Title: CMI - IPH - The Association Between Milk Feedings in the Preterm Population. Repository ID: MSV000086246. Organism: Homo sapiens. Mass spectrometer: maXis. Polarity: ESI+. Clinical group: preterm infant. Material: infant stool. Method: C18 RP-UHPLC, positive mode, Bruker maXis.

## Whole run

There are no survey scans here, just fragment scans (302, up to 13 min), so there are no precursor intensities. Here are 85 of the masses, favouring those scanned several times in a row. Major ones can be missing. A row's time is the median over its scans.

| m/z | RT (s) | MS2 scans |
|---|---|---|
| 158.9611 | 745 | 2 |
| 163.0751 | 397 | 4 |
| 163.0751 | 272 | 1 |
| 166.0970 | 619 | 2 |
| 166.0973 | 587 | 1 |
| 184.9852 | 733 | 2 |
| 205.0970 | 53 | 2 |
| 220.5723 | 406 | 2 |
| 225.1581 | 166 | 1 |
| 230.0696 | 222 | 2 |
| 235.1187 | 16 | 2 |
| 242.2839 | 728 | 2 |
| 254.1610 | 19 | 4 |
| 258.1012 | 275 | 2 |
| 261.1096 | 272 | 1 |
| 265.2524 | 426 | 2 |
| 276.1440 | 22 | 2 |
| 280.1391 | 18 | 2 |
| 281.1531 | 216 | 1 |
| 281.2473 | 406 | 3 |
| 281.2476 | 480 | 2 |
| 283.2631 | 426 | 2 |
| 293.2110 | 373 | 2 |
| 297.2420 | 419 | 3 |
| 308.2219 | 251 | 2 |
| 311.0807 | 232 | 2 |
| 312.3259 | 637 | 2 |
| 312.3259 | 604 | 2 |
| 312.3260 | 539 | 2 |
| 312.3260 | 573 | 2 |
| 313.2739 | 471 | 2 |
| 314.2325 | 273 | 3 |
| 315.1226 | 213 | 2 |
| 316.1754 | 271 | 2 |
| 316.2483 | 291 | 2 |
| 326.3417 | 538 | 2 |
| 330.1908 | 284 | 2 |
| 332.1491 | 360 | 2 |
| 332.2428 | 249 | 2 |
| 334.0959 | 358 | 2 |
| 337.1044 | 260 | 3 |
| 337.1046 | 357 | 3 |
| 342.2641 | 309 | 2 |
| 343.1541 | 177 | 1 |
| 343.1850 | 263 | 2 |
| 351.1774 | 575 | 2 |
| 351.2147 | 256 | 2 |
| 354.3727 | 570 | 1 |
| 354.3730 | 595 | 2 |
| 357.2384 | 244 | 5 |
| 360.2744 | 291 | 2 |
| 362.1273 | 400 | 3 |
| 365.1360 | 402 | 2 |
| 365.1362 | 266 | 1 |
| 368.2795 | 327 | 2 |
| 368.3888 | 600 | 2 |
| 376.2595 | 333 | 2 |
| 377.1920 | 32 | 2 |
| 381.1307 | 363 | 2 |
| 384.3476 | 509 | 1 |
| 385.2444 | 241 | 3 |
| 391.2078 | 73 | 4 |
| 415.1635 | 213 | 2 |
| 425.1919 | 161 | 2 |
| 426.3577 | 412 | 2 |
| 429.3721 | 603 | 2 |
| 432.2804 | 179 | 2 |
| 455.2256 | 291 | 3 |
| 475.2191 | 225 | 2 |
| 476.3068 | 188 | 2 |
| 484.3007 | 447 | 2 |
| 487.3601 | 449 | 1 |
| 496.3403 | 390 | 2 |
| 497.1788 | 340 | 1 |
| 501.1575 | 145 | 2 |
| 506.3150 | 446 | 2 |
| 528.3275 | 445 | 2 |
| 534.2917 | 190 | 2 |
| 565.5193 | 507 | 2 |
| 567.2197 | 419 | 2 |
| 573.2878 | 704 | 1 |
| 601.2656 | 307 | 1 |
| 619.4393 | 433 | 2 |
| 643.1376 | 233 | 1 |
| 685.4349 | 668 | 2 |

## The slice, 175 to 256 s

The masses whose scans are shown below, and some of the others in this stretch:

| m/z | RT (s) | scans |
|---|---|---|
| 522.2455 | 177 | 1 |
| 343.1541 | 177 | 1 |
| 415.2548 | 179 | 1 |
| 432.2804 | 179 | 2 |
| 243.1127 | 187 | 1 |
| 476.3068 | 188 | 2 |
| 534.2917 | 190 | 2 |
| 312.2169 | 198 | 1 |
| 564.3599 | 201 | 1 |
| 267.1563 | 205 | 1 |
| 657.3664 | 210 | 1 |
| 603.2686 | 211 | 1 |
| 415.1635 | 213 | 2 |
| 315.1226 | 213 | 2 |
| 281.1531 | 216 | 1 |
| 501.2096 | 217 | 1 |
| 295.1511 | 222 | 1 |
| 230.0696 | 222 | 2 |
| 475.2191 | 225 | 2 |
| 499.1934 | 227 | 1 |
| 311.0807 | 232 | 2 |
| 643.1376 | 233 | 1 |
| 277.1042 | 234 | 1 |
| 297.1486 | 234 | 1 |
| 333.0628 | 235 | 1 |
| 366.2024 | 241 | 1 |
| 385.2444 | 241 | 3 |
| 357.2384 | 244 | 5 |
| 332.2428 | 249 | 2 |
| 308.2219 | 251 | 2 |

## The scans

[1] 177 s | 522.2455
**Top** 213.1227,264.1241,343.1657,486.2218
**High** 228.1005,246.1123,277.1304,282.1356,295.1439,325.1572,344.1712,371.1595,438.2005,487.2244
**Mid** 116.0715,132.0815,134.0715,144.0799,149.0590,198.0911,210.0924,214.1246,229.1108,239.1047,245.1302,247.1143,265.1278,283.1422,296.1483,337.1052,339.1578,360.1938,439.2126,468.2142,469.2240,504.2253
Likely formula C25H35N3O9 ([M+H]+, ion C25H36N3O9+). Estimated probability 0.91.
Ranked candidates for C25H35N3O9 [M+H]+:
- O=C(CNC(Cc1ccccc1)C(=O)N1CCCC1C(=O)N1CCCC1C(=O)O)C(O)C(O)C(O)CO (in silico), p=14%
- O=C(O)C1CCCN1C(=O)C1CCCN1C(=O)C(Cc1ccccc1)NCC1(O)OC(CO)C(O)C1O (in silico), p=4%
- something else, p=82%
Fragment ions:
- 486.2218 = C25H32N3O7+ (loss of 2 H2O)
- 468.2142 = C25H30N3O6+ (loss of 3 H2O)
- 438.2005 = C24H28N3O5+
- 371.1595 = C20H23N2O5+
- 343.1657 = C19H23N2O4+
- 339.1578 = C21H23O4+
- 295.1439 = C18H19N2O2+
- 282.1356 = C17H18N2O2+•
- 277.1304 = C15H19NO4+•
- 246.1123 = C14H16NO3+
- 239.1047 = C14H13N3O+•
- 213.1227 = C10H17N2O3+
- 198.0911 = C13H12NO+
- 149.0590 = C9H9O2+
- 144.0799 = C10H10N+
- 134.0715 = C7H8N3+
- 132.0815 = C9H10N+
- 116.0715 = C5H10NO2+

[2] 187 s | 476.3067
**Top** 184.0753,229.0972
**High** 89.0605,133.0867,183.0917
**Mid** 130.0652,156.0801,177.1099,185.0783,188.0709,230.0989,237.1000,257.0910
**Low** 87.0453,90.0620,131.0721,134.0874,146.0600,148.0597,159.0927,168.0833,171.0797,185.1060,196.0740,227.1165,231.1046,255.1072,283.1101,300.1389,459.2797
Low-mass fragments fit 156.0801 C11H10N+, 130.0652 C9H8N+. Formula: undetermined. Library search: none.

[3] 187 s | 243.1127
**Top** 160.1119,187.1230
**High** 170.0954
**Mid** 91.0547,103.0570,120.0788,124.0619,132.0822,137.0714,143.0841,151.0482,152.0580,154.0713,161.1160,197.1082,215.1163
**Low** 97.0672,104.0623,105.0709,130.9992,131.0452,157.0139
Best ion formula, uncertain: C14H15N2O2+. The call may need more than this one scan. Estimated probability 0.78.
Ranked candidates:
- O=C1NC(=Cc2ccccc2)C(=O)N2CCCC12 as [M+H]+, p=34%
- O=C1NC(C(O)c2ccccc2)C(=O)N2CCCC12 as [M+H-H2O]+, p=3%
- something else, p=63%
Fragment ions:
- 187.1230 = C12H15N2+ (loss of C2O2)
- 170.0954 = C12H12N+ (loss of C2H3NO2)
- 160.1119 = C11H14N+ (loss of C3HNO2)
- 152.0580 = C7H8N2O2+•
- 137.0714 = C7H9N2O+
- 91.0547 = C7H7+

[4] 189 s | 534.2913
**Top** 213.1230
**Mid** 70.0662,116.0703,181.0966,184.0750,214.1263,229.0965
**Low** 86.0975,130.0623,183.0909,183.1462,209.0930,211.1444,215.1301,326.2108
Likely formula C26H39N5O7 ([M+H]+, ion C26H40N5O7+). Estimated probability 0.94.
Fragment ions:
- 229.0965 = C13H13N2O2+
- 213.1230 = C10H17N2O3+
- 184.0750 = C12H10NO+
- 181.0966 = C9H13N2O2+
- 116.0703 = C5H10NO2+

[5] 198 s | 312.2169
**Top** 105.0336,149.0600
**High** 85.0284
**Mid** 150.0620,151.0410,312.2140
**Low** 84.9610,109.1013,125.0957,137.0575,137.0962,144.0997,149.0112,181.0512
Composition C17H30NO4+; not identified further. Estimated probability 0.98.
Fragment ions:
- 312.2140 = C17H30NO4+ precursor
- 149.0600 = C9H9O2+
- 137.0962 = C9H13O+
- 125.0957 = C8H13O+
- 109.1013 = C8H13+
- 105.0336 = C7H5O+
- 85.0284 = C4H5O2+

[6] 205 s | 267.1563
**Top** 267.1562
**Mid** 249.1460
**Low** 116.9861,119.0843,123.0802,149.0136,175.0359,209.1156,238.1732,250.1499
Composition C13H24NaO4+; not identified further. Estimated probability 0.90.
Ranked candidates for C13H24O4 [M+Na]+:
- COC(=O)C1CCC(C)(C(C)(C)O)OC1(C)C, p=22%
- 6-(1-hydroxybutyl)-2,2,6-trimethyloxane-3-carboxylic acid, CCCC(O)C1(C)CCC(C(=O)O)C(C)(C)O1, p=5%
- something else, p=73%
Fragment ions:
- 267.1562 = C13H24NaO4+ precursor
- 249.1460 = C13H22NaO3+ (loss of H2O)
- 209.1156 = C10H18NaO3+ (loss of C3H6O)
- 123.0802 = C8H11O+

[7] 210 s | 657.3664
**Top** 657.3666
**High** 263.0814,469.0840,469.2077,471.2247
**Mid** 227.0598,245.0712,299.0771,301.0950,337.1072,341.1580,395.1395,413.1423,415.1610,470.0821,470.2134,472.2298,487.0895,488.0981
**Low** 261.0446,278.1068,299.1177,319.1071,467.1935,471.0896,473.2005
Best ion formula, uncertain: C28H58NaO15+. This ion alone may not settle the call.

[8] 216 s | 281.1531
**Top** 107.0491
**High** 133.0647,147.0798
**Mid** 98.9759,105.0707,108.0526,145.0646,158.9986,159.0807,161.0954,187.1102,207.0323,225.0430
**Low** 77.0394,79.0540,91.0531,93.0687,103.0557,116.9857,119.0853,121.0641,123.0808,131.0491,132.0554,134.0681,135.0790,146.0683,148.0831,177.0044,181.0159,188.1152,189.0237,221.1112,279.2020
Composition C19H21O2+; not identified further. Estimated probability 0.99.
Ranked candidates:
- 4-[7-(4-hydroxyphenyl)hepta-1,6-dienyl]phenol, Oc1ccc(C=CCCCC=Cc2ccc(O)cc2)cc1 as [M+H]+, p=7%
- 1,7-bis(4-hydroxyphenyl)-(6E)-6-hepten-3-ol, Oc1ccc(C=CCCC(O)CCc2ccc(O)cc2)cc1 as [M+H-H2O]+, p=5%
- something else, p=88%
Fragment ions:
- 161.0954 = C11H13O+
- 159.0807 = C11H11O+
- 147.0798 = C10H11O+
- 145.0646 = C10H9O+
- 133.0647 = C9H9O+
- 121.0641 = C8H9O+
- 107.0491 = C7H7O+
- 105.0707 = C8H9+

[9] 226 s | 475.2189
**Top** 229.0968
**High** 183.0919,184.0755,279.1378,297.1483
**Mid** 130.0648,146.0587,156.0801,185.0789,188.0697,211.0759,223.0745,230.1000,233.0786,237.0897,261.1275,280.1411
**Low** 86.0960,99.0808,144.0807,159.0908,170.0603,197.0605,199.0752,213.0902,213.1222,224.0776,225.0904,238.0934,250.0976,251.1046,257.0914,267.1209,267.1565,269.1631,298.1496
Low-mass fragments fit 156.0801 C11H10N+, 130.0648 C9H8N+. Tentative formulas, best first: C23H31N4O7+, score 0.14. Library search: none.

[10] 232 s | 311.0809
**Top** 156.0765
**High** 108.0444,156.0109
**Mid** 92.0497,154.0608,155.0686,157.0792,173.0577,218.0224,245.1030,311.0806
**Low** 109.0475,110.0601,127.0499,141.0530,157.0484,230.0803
Likely Sulfadimethoxine, COc1cc(NS(=O)(=O)c2ccc(N)cc2)nc(OC)n1 (C12H14N4O4S, [M+H]+). Estimated probability 0.79.
Ranked candidates for C12H14N4O4S [M+H]+:
- Sulfadimethoxine, COc1cc(NS(=O)(=O)c2ccc(N)cc2)nc(OC)n1, p=79%
- sulphamoprine, COc1cc(OC)nc(NS(=O)(=O)c2ccc(N)cc2)n1, p=9%
- Sulfadoxine, COc1ncnc(NS(=O)(=O)c2ccc(N)cc2)c1OC, p=5%
- something else, p=7%
Fragment ions:
- 311.0806 = C12H15N4O4S+ precursor
- 245.1030 = C12H13N4O2+ (loss of H2O2S)
- 218.0224 = C6H8N3O4S+ (*S(=O)(=O)Nc1cc(OC)nc(OC)n1)
- 156.0765 = C6H10N3O2+ (*Nc1cc(OC)nc(OC)n1)
- 156.0109 = C6H6NO2S+ (*S(=O)(=O)c1ccc(N)cc1)
- 154.0608 = C6H8N3O2+ (*Nc1cc(OC)nc(OC)n1)
- 108.0444 = C6H6NO+
- 92.0497 = C6H6N+ (*c1ccc(N)cc1)

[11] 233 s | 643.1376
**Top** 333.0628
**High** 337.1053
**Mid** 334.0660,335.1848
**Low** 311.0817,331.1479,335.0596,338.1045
Comes out with scan 10, and together they fit one molecule, C12H14N4O4S, as [M+H]+ there and [2M+Na]+ here. That would make the ion C24H28N8NaO8S2+.

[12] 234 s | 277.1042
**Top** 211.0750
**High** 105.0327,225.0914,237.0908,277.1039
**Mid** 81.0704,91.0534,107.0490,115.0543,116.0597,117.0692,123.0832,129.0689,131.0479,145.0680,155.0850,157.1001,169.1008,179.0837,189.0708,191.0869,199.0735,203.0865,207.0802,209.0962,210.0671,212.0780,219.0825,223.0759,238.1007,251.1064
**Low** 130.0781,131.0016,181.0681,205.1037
Probably not a sample metabolite as such: calcium adduct ion, CaC13H21N2S+. Estimated probability 0.61.

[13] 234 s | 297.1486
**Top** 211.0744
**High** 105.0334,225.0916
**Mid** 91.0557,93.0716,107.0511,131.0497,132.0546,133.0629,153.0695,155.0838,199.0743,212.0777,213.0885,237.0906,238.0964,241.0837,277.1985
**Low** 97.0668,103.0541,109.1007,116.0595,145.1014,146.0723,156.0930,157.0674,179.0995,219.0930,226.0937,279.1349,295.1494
Composition C19H21O3+; not identified further. Estimated probability 0.96.
Fragment ions:
- 237.0906 = C16H13O2+ (loss of C3H8O)
- 225.0916 = C15H13O2+ (loss of C4H8O)
- 211.0744 = C14H11O2+ (loss of C5H10O)
- 199.0743 = C13H11O2+ (loss of C6H10O)
- 153.0695 = C12H9+
- 145.1014 = C11H13+
- 131.0497 = C9H7O+
- 109.1007 = C8H13+
- 105.0334 = C7H5O+
- 103.0541 = C8H7+

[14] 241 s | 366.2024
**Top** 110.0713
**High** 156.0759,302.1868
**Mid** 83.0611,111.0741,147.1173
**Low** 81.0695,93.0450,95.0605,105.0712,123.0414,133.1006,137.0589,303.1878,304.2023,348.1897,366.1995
Likely formula C18H27N3O5 ([M+H]+, ion C18H28N3O5+). Estimated probability 0.98. Class: Carboxylic acids and derivatives.
Fragment ions:
- 366.1995 = C18H28N3O5+ precursor
- 302.1868 = C17H24N3O2+ (loss of CH2O2 + H2O)
- 156.0759 = C6H10N3O2+
- 147.1173 = C11H15+
- 110.0713 = C5H8N3+
- 95.0605 = C5H7N2+
- 93.0450 = C5H5N2+
- 83.0611 = C4H7N2+

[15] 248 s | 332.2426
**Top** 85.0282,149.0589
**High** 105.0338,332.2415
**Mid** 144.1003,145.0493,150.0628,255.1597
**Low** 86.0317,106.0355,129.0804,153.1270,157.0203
CAR 10:0;O, C17H33NO5, [M+H]+; acylcarnitine by its class-specific fragments.
Fragment ions:
- 332.2415 = C17H34NO5+ precursor
- 255.1597 = C14H23O4+
- 153.1270 = C10H17O+
- 149.0589 = C9H9O2+
- 145.0493 = C6H9O4+
- 105.0338 = C7H5O+
- 85.0282 = C4H5O2+

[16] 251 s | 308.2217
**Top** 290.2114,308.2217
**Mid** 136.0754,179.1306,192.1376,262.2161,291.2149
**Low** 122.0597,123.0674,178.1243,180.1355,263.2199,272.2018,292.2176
Likely formula C18H29NO3 ([M+H]+, ion C18H30NO3+). Estimated probability 1.00.
Fragment ions:
- 308.2217 = C18H30NO3+ precursor
- 290.2114 = C18H28NO2+ (loss of H2O)
- 262.2161 = C17H28NO+ (loss of CH2O2)
- 192.1376 = C12H18NO+
- 179.1306 = C11H17NO+•
- 136.0754 = C8H10NO+
- 122.0597 = C7H8NO+

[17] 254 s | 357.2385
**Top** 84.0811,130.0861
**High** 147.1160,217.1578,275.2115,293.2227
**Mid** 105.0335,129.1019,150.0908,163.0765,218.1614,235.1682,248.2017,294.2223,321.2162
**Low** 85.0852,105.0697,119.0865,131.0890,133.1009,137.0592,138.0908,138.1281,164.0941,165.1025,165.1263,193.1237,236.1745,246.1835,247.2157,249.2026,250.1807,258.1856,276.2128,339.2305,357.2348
Likely formula C18H32N2O5 ([M+H]+, ion C18H33N2O5+). Estimated probability 0.96.
Fragment ions:
- 357.2348 = C18H33N2O5+ precursor
- 321.2162 = C18H29N2O3+ (loss of 2 H2O)
- 293.2227 = C17H29N2O2+ (loss of CH2O2 + H2O)
- 275.2115 = C17H27N2O+
- 235.1682 = C15H23O2+
- 217.1578 = C15H21O+
- 150.0908 = C9H12NO+
- 147.1160 = C11H15+
- 133.1009 = C10H13+
- 130.0861 = C6H12NO2+
- 129.1019 = C6H13N2O+
- 105.0335 = C7H5O+
- 84.0811 = C5H10N+

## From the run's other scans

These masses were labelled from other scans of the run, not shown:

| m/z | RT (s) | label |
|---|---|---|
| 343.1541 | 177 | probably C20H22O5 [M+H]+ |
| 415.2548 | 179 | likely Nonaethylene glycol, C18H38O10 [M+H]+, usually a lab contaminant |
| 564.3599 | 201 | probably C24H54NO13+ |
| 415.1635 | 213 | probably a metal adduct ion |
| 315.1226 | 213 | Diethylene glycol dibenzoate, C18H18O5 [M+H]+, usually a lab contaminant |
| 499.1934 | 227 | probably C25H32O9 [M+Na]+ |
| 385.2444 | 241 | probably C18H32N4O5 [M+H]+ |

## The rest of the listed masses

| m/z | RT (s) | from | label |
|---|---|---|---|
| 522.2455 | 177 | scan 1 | probably C25H35N3O9 [M+H]+ |
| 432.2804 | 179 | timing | probably [M+NH4]+ of the molecule that gives 415.2548 (likely Nonaethylene glycol), usually a lab contaminant |
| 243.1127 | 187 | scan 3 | tentatively C14H15N2O2+ |
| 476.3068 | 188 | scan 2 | no label |
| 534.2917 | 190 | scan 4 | probably C26H39N5O7 [M+H]+ |
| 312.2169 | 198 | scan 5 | C17H30NO4+ |
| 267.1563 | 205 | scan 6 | C13H24NaO4+ |
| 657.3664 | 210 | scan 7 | tentatively C28H58NaO15+ |
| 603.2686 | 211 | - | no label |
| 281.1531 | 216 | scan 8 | C19H21O2+ |
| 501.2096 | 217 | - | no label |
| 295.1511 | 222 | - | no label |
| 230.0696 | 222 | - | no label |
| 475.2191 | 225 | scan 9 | no label |
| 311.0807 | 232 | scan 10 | likely Sulfadimethoxine, C12H14N4O4S [M+H]+, often an added standard |
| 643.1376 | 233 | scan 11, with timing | probably [2M+Na]+ of the molecule that gives 311.0807 (likely Sulfadimethoxine), often an added standard |
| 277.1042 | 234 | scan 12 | probably a calcium adduct ion |
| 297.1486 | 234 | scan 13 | C19H21O3+ |
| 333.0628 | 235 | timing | probably [M+Na]+ of the molecule that gives 311.0807 (likely Sulfadimethoxine), often an added standard |
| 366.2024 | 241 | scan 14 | probably C18H27N3O5 [M+H]+ |
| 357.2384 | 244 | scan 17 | probably C18H32N2O5 [M+H]+ |
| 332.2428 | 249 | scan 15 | CAR 10:0;O, C17H33NO5 [M+H]+ |
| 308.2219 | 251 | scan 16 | probably C18H29NO3 [M+H]+ |

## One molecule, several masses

- At 179 s, 2 masses probably come from one molecule, likely Nonaethylene glycol (C18H38O10), usually a lab contaminant: 415.2548 [M+H]+ and 432.2804 [M+NH4]+.
- At 232 s, 3 masses probably come from one molecule, likely Sulfadimethoxine (C12H14N4O4S), often an added standard: 311.0807 [M+H]+, 333.0628 [M+Na]+ and 643.1376 [2M+Na]+.